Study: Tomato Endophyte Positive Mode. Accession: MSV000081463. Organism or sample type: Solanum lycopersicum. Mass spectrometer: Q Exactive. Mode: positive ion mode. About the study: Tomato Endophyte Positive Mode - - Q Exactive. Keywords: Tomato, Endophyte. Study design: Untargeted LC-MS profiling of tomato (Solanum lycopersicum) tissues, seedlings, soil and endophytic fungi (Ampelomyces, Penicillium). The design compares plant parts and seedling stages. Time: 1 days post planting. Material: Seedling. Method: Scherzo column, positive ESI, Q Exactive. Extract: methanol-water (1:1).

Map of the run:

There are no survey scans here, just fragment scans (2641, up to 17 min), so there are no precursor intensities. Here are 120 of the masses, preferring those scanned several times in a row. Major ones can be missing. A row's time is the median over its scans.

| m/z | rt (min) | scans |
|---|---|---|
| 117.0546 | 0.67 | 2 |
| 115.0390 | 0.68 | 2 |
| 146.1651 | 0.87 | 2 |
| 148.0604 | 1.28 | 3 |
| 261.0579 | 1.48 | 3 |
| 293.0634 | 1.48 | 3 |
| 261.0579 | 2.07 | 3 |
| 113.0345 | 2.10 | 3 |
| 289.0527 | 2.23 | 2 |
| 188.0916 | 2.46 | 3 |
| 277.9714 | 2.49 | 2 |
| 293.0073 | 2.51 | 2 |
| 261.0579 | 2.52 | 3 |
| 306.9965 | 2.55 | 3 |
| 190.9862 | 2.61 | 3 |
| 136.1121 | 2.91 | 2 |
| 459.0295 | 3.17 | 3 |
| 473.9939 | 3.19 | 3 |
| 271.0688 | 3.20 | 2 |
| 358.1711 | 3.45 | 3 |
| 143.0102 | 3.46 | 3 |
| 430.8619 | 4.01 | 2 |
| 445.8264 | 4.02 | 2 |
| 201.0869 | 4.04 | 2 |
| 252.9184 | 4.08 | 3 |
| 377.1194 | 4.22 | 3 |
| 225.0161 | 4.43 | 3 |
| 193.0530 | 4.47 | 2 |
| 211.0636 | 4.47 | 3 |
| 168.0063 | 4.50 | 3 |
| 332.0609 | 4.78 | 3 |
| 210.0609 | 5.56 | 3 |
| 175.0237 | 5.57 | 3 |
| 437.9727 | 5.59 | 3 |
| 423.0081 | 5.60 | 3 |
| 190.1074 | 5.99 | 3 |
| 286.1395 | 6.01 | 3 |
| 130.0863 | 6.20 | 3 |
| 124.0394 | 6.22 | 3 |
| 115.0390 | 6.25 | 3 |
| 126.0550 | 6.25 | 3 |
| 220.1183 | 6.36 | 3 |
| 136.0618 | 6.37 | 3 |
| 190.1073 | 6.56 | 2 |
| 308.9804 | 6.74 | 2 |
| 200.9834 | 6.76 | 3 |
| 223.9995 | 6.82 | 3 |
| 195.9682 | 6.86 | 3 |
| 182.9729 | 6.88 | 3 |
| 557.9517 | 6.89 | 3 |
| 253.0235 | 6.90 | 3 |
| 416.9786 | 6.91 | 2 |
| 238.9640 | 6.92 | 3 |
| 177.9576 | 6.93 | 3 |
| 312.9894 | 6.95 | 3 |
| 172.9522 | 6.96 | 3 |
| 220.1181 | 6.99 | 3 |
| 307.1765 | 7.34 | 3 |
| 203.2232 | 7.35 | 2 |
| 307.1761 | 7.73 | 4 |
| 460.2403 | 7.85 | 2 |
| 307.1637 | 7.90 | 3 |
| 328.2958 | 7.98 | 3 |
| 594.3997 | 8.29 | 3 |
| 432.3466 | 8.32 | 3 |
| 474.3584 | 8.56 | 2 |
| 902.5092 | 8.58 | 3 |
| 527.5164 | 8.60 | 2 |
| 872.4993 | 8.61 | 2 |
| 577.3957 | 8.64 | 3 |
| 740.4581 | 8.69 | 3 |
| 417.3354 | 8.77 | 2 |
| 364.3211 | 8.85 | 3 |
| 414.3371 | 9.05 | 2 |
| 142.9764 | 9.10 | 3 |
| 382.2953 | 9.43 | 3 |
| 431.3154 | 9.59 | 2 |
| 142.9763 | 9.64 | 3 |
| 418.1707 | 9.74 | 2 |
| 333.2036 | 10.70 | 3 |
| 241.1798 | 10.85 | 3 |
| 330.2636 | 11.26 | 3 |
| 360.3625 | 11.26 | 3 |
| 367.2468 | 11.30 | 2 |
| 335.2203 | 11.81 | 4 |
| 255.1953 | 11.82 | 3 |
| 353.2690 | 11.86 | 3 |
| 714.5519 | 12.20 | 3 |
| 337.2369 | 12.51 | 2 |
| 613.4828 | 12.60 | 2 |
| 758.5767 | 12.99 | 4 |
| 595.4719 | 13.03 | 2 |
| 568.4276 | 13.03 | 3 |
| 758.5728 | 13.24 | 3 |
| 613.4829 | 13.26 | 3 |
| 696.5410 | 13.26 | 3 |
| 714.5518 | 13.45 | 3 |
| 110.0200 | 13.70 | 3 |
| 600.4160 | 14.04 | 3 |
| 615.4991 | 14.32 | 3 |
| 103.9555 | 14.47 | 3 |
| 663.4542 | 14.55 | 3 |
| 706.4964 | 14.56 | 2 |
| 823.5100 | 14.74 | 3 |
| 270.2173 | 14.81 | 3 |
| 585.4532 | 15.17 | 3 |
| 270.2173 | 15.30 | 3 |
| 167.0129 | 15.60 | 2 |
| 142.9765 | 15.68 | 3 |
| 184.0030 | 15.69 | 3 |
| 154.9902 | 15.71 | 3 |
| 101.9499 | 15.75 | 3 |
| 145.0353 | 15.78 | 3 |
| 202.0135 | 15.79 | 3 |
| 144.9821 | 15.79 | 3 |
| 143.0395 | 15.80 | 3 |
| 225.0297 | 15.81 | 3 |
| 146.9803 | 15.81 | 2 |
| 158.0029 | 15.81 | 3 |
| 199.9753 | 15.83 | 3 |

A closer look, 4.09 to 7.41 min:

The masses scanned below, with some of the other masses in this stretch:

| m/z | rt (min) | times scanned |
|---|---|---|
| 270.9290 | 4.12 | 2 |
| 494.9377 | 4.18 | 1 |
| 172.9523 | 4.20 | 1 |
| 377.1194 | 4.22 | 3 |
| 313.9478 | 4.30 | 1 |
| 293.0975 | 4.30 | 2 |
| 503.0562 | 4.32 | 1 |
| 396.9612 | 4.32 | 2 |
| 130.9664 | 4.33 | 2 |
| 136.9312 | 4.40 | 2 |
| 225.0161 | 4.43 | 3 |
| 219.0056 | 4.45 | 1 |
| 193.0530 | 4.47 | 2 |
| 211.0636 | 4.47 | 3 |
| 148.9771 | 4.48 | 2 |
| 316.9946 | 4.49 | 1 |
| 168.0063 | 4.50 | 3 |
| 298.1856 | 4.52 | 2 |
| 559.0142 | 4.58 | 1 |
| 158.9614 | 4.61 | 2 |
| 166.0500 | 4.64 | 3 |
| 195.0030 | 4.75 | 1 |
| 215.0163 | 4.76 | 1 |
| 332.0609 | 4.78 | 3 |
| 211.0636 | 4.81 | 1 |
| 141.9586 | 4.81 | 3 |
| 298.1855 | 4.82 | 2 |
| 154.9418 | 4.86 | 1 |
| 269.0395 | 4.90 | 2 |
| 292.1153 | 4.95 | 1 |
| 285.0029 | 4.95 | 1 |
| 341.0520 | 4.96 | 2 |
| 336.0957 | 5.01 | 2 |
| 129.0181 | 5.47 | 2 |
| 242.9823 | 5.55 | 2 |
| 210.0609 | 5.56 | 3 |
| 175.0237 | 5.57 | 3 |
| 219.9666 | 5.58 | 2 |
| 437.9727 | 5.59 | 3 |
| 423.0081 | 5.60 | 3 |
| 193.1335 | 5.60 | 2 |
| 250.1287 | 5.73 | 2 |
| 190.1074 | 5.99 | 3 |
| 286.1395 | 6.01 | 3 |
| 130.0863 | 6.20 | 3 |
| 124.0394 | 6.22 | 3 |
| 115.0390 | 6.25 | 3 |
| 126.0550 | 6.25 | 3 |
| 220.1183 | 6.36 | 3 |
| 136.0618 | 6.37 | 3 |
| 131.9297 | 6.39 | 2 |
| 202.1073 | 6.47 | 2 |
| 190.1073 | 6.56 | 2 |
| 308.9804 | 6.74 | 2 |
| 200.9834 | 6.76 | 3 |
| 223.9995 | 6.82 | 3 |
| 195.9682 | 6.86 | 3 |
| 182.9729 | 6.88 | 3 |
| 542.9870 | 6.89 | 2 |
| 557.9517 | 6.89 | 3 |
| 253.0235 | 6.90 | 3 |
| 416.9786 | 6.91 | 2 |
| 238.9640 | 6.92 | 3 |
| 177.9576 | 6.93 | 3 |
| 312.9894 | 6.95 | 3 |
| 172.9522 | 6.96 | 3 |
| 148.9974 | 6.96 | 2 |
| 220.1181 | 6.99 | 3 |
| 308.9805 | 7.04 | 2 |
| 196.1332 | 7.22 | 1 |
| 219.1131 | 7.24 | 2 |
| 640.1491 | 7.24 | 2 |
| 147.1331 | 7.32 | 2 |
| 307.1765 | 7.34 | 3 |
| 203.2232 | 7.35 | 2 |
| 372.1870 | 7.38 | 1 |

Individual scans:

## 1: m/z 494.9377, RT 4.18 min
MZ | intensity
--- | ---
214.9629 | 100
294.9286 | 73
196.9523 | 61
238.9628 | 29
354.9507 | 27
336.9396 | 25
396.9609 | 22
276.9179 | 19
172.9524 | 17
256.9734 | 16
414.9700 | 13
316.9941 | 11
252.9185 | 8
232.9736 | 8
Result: Reads as inorganic or metal-containing ion.

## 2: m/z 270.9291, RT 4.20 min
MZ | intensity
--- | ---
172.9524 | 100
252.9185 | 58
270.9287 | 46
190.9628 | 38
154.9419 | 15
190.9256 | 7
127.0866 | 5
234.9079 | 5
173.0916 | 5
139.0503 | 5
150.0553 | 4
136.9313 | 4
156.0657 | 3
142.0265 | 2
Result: Reads as inorganic or metal-containing ion.

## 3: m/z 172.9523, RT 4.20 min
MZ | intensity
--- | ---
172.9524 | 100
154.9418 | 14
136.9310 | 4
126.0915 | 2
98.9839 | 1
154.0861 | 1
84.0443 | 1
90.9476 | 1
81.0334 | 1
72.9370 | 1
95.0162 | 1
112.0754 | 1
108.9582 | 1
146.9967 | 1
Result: Reads as iron adduct ion (FeC2H3N3O3+).

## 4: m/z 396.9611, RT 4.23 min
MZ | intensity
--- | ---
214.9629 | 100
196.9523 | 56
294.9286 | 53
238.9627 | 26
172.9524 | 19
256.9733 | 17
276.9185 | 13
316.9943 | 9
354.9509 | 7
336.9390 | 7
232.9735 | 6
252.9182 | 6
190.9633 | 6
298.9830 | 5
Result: Reads as inorganic or metal-containing ion.

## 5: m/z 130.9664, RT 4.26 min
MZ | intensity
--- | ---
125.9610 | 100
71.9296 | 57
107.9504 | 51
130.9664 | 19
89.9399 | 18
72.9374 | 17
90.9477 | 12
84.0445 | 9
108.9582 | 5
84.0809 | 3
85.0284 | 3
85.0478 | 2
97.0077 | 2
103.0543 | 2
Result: Reads as inorganic or metal-containing ion.

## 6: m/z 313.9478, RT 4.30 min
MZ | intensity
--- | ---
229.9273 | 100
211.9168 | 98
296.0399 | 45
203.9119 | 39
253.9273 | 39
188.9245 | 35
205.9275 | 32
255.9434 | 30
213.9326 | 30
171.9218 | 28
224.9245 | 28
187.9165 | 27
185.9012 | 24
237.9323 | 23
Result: Reads as inorganic or metal-containing ion.

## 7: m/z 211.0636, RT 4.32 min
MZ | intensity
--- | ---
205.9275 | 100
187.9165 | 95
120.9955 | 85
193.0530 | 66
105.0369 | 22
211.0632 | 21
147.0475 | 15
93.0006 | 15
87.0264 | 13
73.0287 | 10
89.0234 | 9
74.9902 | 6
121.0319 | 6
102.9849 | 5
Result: Likely formula C7H14O5S ([M+H]+, ion C7H15O5S+).
Peak formulas, by exact mass: m/z 73.0287 C3H5O2+ | m/z 74.9902 C2H3OS+ | m/z 87.0264 C4H7S+ | m/z 89.0234 C3H5O3+ | m/z 93.0006 C2H5O2S+ | m/z 102.9849 C3H3O2S+ | m/z 105.0369 C4H9OS+ | m/z 120.9955 C3H5O3S+ | m/z 121.0319 C4H9O2S+ | m/z 147.0475 C6H11O2S+ | m/z 193.0530 C7H13O4S+ | m/z 211.0632 precursor

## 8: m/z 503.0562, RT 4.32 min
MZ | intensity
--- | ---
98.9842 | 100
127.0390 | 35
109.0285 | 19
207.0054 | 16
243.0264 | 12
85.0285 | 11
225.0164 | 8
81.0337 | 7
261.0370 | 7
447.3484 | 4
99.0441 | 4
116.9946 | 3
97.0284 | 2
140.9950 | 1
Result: Tentatively O=P(O)(O)OCC1OC(OC2C(COP(=O)(O)O)OC(O)C(O)C2O)C(O)C(O)C1O or a related isomer (C12H24O17P2, [M+H]+).
Ranked candidates for C12H24O17P2 [M+H]+: 0.18 O=P(O)(O)OCC1OC(OC2C(COP(=O)(O)O)OC(O)C(O)C2O)C(O)C(O)C1O | 0.10 O=P(O)(O)OCC1OC(OC2OC(COP(=O)(O)O)C(O)C(O)C2O)C(O)C(O)C1O | 0.09 O=P(O)(O)OCC1OC(OP(=O)(O)OCC2OC(O)C(O)C(O)C2O)C(O)C(O)C1O | 0.09 O=C(COP(=O)(O)OCC(=O)C(O)C(O)C(O)COP(=O)(O)O)C(O)C(O)C(O)CO | 0.05 O=P(O)(O)OC1C(O)C(O)C(O)C(O)C1OC1C(O)C(O)C(O)C(O)C1OP(=O)(O)O | 0.49 none of these
Peak formulas, by exact mass: m/z 81.0337 C5H5O+ | m/z 85.0285 C4H5O2+ | m/z 98.9842 H4O4P+ | m/z 109.0285 C6H5O2+ | m/z 127.0390 C6H7O3+ | m/z 207.0054 C6H8O6P+ | m/z 225.0164 C6H10O7P+ | m/z 243.0264 C6H12O8P+ | m/z 261.0370 C6H14O9P+

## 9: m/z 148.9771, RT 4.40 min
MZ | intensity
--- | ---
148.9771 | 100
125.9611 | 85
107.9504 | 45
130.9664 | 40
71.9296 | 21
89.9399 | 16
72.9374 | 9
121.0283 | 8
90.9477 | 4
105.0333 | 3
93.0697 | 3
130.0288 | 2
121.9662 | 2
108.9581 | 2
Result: Reads as iron adduct ion (FeC2H7NO3+).

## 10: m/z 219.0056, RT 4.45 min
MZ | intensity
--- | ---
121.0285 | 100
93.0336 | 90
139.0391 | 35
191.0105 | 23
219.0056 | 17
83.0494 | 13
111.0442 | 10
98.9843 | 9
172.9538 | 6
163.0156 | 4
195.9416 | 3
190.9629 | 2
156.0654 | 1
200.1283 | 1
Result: Likely formula C7H7O6P ([M+H]+, ion C7H8O6P+).
Peak formulas, by exact mass: m/z 83.0494 C5H7O+ | m/z 93.0336 C6H5O+ | m/z 98.9843 H4O4P+ | m/z 111.0442 C6H7O2+ | m/z 121.0285 C7H5O2+ | m/z 139.0391 C7H7O3+ | m/z 163.0156 C5H8O4P+ | m/z 191.0105 C6H8O5P+ | m/z 219.0056 precursor

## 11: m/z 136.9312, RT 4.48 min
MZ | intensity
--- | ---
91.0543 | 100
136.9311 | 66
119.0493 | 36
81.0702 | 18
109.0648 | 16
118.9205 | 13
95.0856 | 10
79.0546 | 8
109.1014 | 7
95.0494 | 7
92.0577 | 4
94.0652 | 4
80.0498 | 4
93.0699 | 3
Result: Precursor loses H2O to 118.9205.

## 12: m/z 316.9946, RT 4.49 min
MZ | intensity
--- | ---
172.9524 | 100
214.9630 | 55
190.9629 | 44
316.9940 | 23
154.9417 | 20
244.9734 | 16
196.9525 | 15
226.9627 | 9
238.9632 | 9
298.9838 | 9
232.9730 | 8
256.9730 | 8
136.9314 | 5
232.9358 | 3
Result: Reads as inorganic or metal-containing ion.

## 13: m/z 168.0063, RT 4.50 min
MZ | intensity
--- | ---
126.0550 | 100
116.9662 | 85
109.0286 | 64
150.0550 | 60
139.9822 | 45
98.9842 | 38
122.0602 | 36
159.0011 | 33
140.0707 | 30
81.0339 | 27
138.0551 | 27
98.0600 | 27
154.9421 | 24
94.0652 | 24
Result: No annotation.

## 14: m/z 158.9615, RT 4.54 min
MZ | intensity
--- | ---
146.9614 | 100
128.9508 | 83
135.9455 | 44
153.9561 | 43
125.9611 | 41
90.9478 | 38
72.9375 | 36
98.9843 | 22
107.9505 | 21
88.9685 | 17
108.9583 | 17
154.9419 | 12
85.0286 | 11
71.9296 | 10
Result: Reads as salt cluster ion.

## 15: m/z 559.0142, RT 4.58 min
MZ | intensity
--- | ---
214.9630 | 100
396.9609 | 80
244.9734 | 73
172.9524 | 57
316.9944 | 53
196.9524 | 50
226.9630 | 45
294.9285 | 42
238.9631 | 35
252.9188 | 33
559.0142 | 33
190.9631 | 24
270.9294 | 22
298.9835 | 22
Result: Reads as inorganic or metal-containing ion.

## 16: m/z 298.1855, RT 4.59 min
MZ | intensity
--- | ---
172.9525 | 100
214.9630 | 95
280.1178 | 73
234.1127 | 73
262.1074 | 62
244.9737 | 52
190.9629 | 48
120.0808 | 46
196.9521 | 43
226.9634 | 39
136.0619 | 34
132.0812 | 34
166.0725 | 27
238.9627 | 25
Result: Ion formula probably C12H28NO7+. The call may need more than this one scan. Some main peaks are unassigned, so the spectrum may be mixed.

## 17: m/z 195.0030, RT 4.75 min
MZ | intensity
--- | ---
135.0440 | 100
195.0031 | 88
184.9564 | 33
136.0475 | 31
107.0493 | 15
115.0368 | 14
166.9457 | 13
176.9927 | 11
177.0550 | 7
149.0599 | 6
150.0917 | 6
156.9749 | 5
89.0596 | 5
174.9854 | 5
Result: Reads as calcium adduct ion (CaC7H9NOS+).

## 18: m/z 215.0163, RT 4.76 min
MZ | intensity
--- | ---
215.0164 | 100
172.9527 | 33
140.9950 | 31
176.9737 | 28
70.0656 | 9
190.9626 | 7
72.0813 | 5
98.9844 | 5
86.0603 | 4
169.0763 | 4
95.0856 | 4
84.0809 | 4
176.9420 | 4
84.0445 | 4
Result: Reads as inorganic or metal-containing ion. This scan alone may not settle the call.

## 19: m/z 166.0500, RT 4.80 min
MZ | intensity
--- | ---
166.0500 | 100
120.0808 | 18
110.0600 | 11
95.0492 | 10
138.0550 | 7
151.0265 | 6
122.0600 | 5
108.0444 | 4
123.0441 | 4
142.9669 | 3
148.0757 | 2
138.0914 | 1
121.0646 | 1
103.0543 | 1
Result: Likely formula C8H7NO3 ([M+H]+, ion C8H8NO3+).
Ranked candidates for C8H7NO3 [M+H]+: 0.46 Coixol, COc1ccc2nc(O)oc2c1 | 0.11 5-methoxy-3H-1,3-benzoxazol-2-one, COc1ccc2oc(=O)[nH]c2c1 | 0.43 none of these
Peak formulas, by exact mass: m/z 95.0492 C6H7O+ | m/z 108.0444 C6H6NO+ | m/z 110.0600 C6H8NO+ | m/z 122.0600 C7H8NO+ | m/z 123.0441 C7H7O2+ | m/z 138.0550 C7H8NO2+ | m/z 151.0265 C7H5NO3+• | m/z 166.0500 precursor

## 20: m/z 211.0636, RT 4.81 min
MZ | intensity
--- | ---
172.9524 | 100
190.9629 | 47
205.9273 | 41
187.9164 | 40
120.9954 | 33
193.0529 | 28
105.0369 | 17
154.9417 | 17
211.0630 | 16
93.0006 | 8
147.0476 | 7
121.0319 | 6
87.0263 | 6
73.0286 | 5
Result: Likely formula C7H14O5S ([M+H]+, ion C7H15O5S+). Some main peaks are unassigned, so the spectrum may be mixed.

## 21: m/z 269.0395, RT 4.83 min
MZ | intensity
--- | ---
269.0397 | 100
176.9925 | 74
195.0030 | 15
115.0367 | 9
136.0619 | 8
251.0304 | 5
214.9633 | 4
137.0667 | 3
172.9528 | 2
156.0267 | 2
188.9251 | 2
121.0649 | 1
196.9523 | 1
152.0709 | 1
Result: Tentatively glycero-3-phospho-(1'-glycerol), O=P(O)(OCC(O)CO)OCC(O)CO (C6H15O8P, [M+Na]+).
Ranked candidates for C6H15O8P [M+Na]+: 0.51 glycero-3-phospho-(1'-glycerol), O=P(O)(OCC(O)CO)OCC(O)CO | 0.07 bis(1,3-dihydroxypropan-2-yl) hydrogen phosphate, O=P(O)(OC(CO)CO)OC(CO)CO | 0.04 O=P(O)(OCC(O)CO)OC(CO)CO | 0.38 none of these
Peak formulas, by exact mass: m/z 115.0367 C3H8NaO3+ | m/z 176.9925 C3H7NaO5P+ | m/z 195.0030 C3H9NaO6P+ | m/z 269.0397 precursor

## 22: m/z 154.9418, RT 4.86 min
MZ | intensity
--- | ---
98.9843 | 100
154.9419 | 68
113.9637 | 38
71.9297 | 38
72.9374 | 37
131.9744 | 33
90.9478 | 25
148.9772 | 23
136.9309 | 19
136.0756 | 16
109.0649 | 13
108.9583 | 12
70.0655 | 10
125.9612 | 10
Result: Precursor loses H2O to 136.9309.

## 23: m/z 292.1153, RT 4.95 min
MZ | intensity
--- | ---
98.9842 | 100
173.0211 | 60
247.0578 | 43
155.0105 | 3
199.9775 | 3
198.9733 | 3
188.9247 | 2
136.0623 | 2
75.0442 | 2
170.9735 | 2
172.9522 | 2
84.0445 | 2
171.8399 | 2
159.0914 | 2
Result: Ranked ion formulas (unconfirmed): C8H23NO8P+, score 0.58; C13H19NNaO5+, score 0.12. Under C8H23NO8P+: fragments: 247.0578 C6H16O8P+, 173.0211 C3H10O6P+, 98.9842 H4O4P+. Precursor loses C2H7N to 247.0578.

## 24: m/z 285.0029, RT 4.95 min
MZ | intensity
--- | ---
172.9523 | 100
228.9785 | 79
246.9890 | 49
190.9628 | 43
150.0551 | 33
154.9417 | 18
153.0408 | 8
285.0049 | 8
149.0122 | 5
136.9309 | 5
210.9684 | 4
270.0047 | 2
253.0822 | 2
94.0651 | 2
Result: Reads as inorganic or metal-containing ion.

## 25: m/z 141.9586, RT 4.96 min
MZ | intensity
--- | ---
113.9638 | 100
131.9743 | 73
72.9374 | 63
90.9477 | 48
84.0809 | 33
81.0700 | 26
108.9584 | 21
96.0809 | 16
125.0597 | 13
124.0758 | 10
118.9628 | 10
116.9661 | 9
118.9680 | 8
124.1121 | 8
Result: Reads as inorganic or metal-containing ion.

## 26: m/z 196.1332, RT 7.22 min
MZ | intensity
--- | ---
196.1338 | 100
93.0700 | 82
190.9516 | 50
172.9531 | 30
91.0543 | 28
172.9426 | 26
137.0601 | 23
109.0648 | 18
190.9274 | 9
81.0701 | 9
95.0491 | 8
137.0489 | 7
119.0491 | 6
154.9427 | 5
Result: Ion formula C11H18NO2+; adduct and structure open.
Peak formulas, by exact mass: m/z 81.0701 C6H9+ | m/z 91.0543 C7H7+ | m/z 93.0700 C7H9+ | m/z 95.0491 C6H7O+ | m/z 109.0648 C7H9O+ | m/z 119.0491 C8H7O+ | m/z 137.0601 C8H9O2+ | m/z 196.1338 precursor

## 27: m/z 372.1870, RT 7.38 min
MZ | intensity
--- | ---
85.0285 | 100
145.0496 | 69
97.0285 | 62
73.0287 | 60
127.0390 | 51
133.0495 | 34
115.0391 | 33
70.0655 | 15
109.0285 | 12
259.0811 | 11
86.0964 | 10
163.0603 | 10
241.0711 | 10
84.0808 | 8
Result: Likely formula C14H26O10 ([M+NH4]+, ion C14H30NO10+).
Ranked candidates for C14H26O10 [M+NH4]+: 0.25 CCCOC1OC(COC2OCC(O)C(O)C2O)C(O)C(O)C1O | 0.04 CC(C)OC1OC(COC2OCC(O)C(O)C2O)C(O)C(O)C1O | 0.71 none of these
Peak formulas, by exact mass: m/z 73.0287 C3H5O2+ | m/z 85.0285 C4H5O2+ | m/z 97.0285 C5H5O2+ | m/z 109.0285 C6H5O2+ | m/z 115.0391 C5H7O3+ | m/z 127.0390 C6H7O3+ | m/z 133.0495 C5H9O4+ | m/z 145.0496 C6H9O4+ | m/z 163.0603 C6H11O5+ | m/z 241.0711 C11H13O6+ | m/z 259.0811 C11H15O7+

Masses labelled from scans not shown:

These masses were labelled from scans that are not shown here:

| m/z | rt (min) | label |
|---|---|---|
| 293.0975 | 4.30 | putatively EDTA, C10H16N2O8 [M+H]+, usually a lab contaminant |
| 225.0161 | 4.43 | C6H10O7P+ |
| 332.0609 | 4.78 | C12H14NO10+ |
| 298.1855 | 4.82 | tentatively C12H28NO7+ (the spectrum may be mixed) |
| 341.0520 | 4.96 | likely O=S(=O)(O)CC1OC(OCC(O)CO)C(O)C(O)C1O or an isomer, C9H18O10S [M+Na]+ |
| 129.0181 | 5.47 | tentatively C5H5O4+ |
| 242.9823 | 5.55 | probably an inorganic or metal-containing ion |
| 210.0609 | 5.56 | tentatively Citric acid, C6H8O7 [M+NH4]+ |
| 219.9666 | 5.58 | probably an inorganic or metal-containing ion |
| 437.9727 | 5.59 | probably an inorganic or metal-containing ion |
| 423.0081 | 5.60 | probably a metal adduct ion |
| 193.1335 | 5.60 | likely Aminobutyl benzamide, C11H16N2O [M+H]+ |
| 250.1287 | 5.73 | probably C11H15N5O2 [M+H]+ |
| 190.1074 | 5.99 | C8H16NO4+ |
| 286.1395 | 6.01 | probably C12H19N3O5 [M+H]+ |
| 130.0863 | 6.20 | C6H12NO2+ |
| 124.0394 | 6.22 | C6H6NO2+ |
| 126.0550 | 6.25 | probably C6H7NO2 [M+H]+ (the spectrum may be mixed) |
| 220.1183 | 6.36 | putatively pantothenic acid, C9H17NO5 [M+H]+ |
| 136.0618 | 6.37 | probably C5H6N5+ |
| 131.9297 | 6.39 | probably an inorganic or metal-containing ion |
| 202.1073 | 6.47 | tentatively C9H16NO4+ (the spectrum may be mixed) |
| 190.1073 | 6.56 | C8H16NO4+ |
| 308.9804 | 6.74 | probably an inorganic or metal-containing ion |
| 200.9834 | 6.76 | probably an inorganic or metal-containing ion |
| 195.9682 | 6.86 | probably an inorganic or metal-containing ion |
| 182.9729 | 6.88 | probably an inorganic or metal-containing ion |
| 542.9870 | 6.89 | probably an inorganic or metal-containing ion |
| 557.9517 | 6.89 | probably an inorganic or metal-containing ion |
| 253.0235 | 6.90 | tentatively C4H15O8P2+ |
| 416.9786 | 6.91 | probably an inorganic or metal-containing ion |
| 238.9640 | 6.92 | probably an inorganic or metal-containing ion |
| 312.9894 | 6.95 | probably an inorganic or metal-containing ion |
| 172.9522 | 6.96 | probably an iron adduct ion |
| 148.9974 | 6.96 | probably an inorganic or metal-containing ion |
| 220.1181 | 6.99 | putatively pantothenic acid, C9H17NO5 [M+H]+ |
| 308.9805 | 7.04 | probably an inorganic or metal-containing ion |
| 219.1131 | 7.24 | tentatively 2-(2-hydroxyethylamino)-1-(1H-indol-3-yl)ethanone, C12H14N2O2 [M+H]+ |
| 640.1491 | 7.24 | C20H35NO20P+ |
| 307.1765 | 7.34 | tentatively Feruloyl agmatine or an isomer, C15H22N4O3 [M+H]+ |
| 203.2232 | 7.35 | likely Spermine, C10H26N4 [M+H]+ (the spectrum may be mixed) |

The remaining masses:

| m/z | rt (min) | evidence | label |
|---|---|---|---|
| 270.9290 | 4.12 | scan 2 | probably an inorganic or metal-containing ion |
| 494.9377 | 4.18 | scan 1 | probably an inorganic or metal-containing ion |
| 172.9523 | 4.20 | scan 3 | probably an iron adduct ion |
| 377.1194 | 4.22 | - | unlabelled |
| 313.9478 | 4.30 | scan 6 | probably an inorganic or metal-containing ion |
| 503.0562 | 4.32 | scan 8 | tentatively O=P(O)(O)OCC1OC(OC2C(COP(=O)(O)O)OC(O)C(O)C2O)C(O)C(O)C1O or an isomer, C12H24O17P2 [M+H]+ |
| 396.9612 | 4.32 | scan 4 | probably an inorganic or metal-containing ion |
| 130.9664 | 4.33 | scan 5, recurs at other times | probably an inorganic or metal-containing ion (perhaps background, or a peak's tail) |
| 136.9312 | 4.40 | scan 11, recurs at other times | unlabelled (perhaps background, or a peak's tail) |
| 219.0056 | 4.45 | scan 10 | probably C7H7O6P [M+H]+ |
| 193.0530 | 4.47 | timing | probably [M+H-H2O]+ of the molecule that gives 211.0636 (C7H14O5S) |
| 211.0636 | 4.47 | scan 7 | probably C7H14O5S [M+H]+ |
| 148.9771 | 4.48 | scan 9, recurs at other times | probably an iron adduct ion (perhaps background, or a peak's tail) |
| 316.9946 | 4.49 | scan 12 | probably an inorganic or metal-containing ion |
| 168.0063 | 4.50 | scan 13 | unlabelled |
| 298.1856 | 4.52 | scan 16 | tentatively C12H28NO7+ (the spectrum may be mixed) |
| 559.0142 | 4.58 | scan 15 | probably an inorganic or metal-containing ion |
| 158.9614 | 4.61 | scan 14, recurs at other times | probably a salt cluster ion (perhaps background, or a peak's tail) |
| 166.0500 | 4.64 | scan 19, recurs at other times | probably C8H7NO3 [M+H]+ (perhaps background, or a peak's tail) |
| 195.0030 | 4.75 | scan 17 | probably a calcium adduct ion |
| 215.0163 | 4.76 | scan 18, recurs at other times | probably an inorganic or metal-containing ion (perhaps background, or a peak's tail) |
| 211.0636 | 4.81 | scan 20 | probably C7H14O5S [M+H]+ (the spectrum may be mixed) |
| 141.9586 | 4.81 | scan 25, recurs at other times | probably an inorganic or metal-containing ion (perhaps background, or a peak's tail) |
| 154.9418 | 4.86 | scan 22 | unlabelled |
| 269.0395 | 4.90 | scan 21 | tentatively glycero-3-phospho-(1'-glycerol), C6H15O8P [M+Na]+ |
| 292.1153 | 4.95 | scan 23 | unlabelled |
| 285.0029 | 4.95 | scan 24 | probably an inorganic or metal-containing ion |
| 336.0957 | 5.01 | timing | probably [M+NH4]+ of the molecule that gives 341.0520 (likely O=S(=O)(O)CC1OC(OCC(O)CO)C(O)C(O)C1O or an isomer) |
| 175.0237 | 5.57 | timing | probably [M+H-H2O]+ of the molecule that gives 210.0609 (tentatively Citric acid) |
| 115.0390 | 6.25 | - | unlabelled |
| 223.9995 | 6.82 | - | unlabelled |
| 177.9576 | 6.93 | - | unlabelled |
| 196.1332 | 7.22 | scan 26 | C11H18NO2+ |
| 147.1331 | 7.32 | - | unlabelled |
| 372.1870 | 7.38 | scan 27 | probably C14H26O10 [M+NH4]+ |

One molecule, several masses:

- At 4.47 min, 2 masses probably come from one molecule, C7H14O5S: 211.0636 [M+H]+ and 193.0530 [M+H-H2O]+.
- At 4.96 min, 2 masses probably come from one molecule, likely O=S(=O)(O)CC1OC(OCC(O)CO)C(O)C(O)C1O or an isomer (C9H18O10S): 341.0520 [M+Na]+ and 336.0957 [M+NH4]+.
- At 5.56 min, 2 masses probably come from one molecule, tentatively Citric acid (C6H8O7): 210.0609 [M+NH4]+ and 175.0237 [M+H-H2O]+.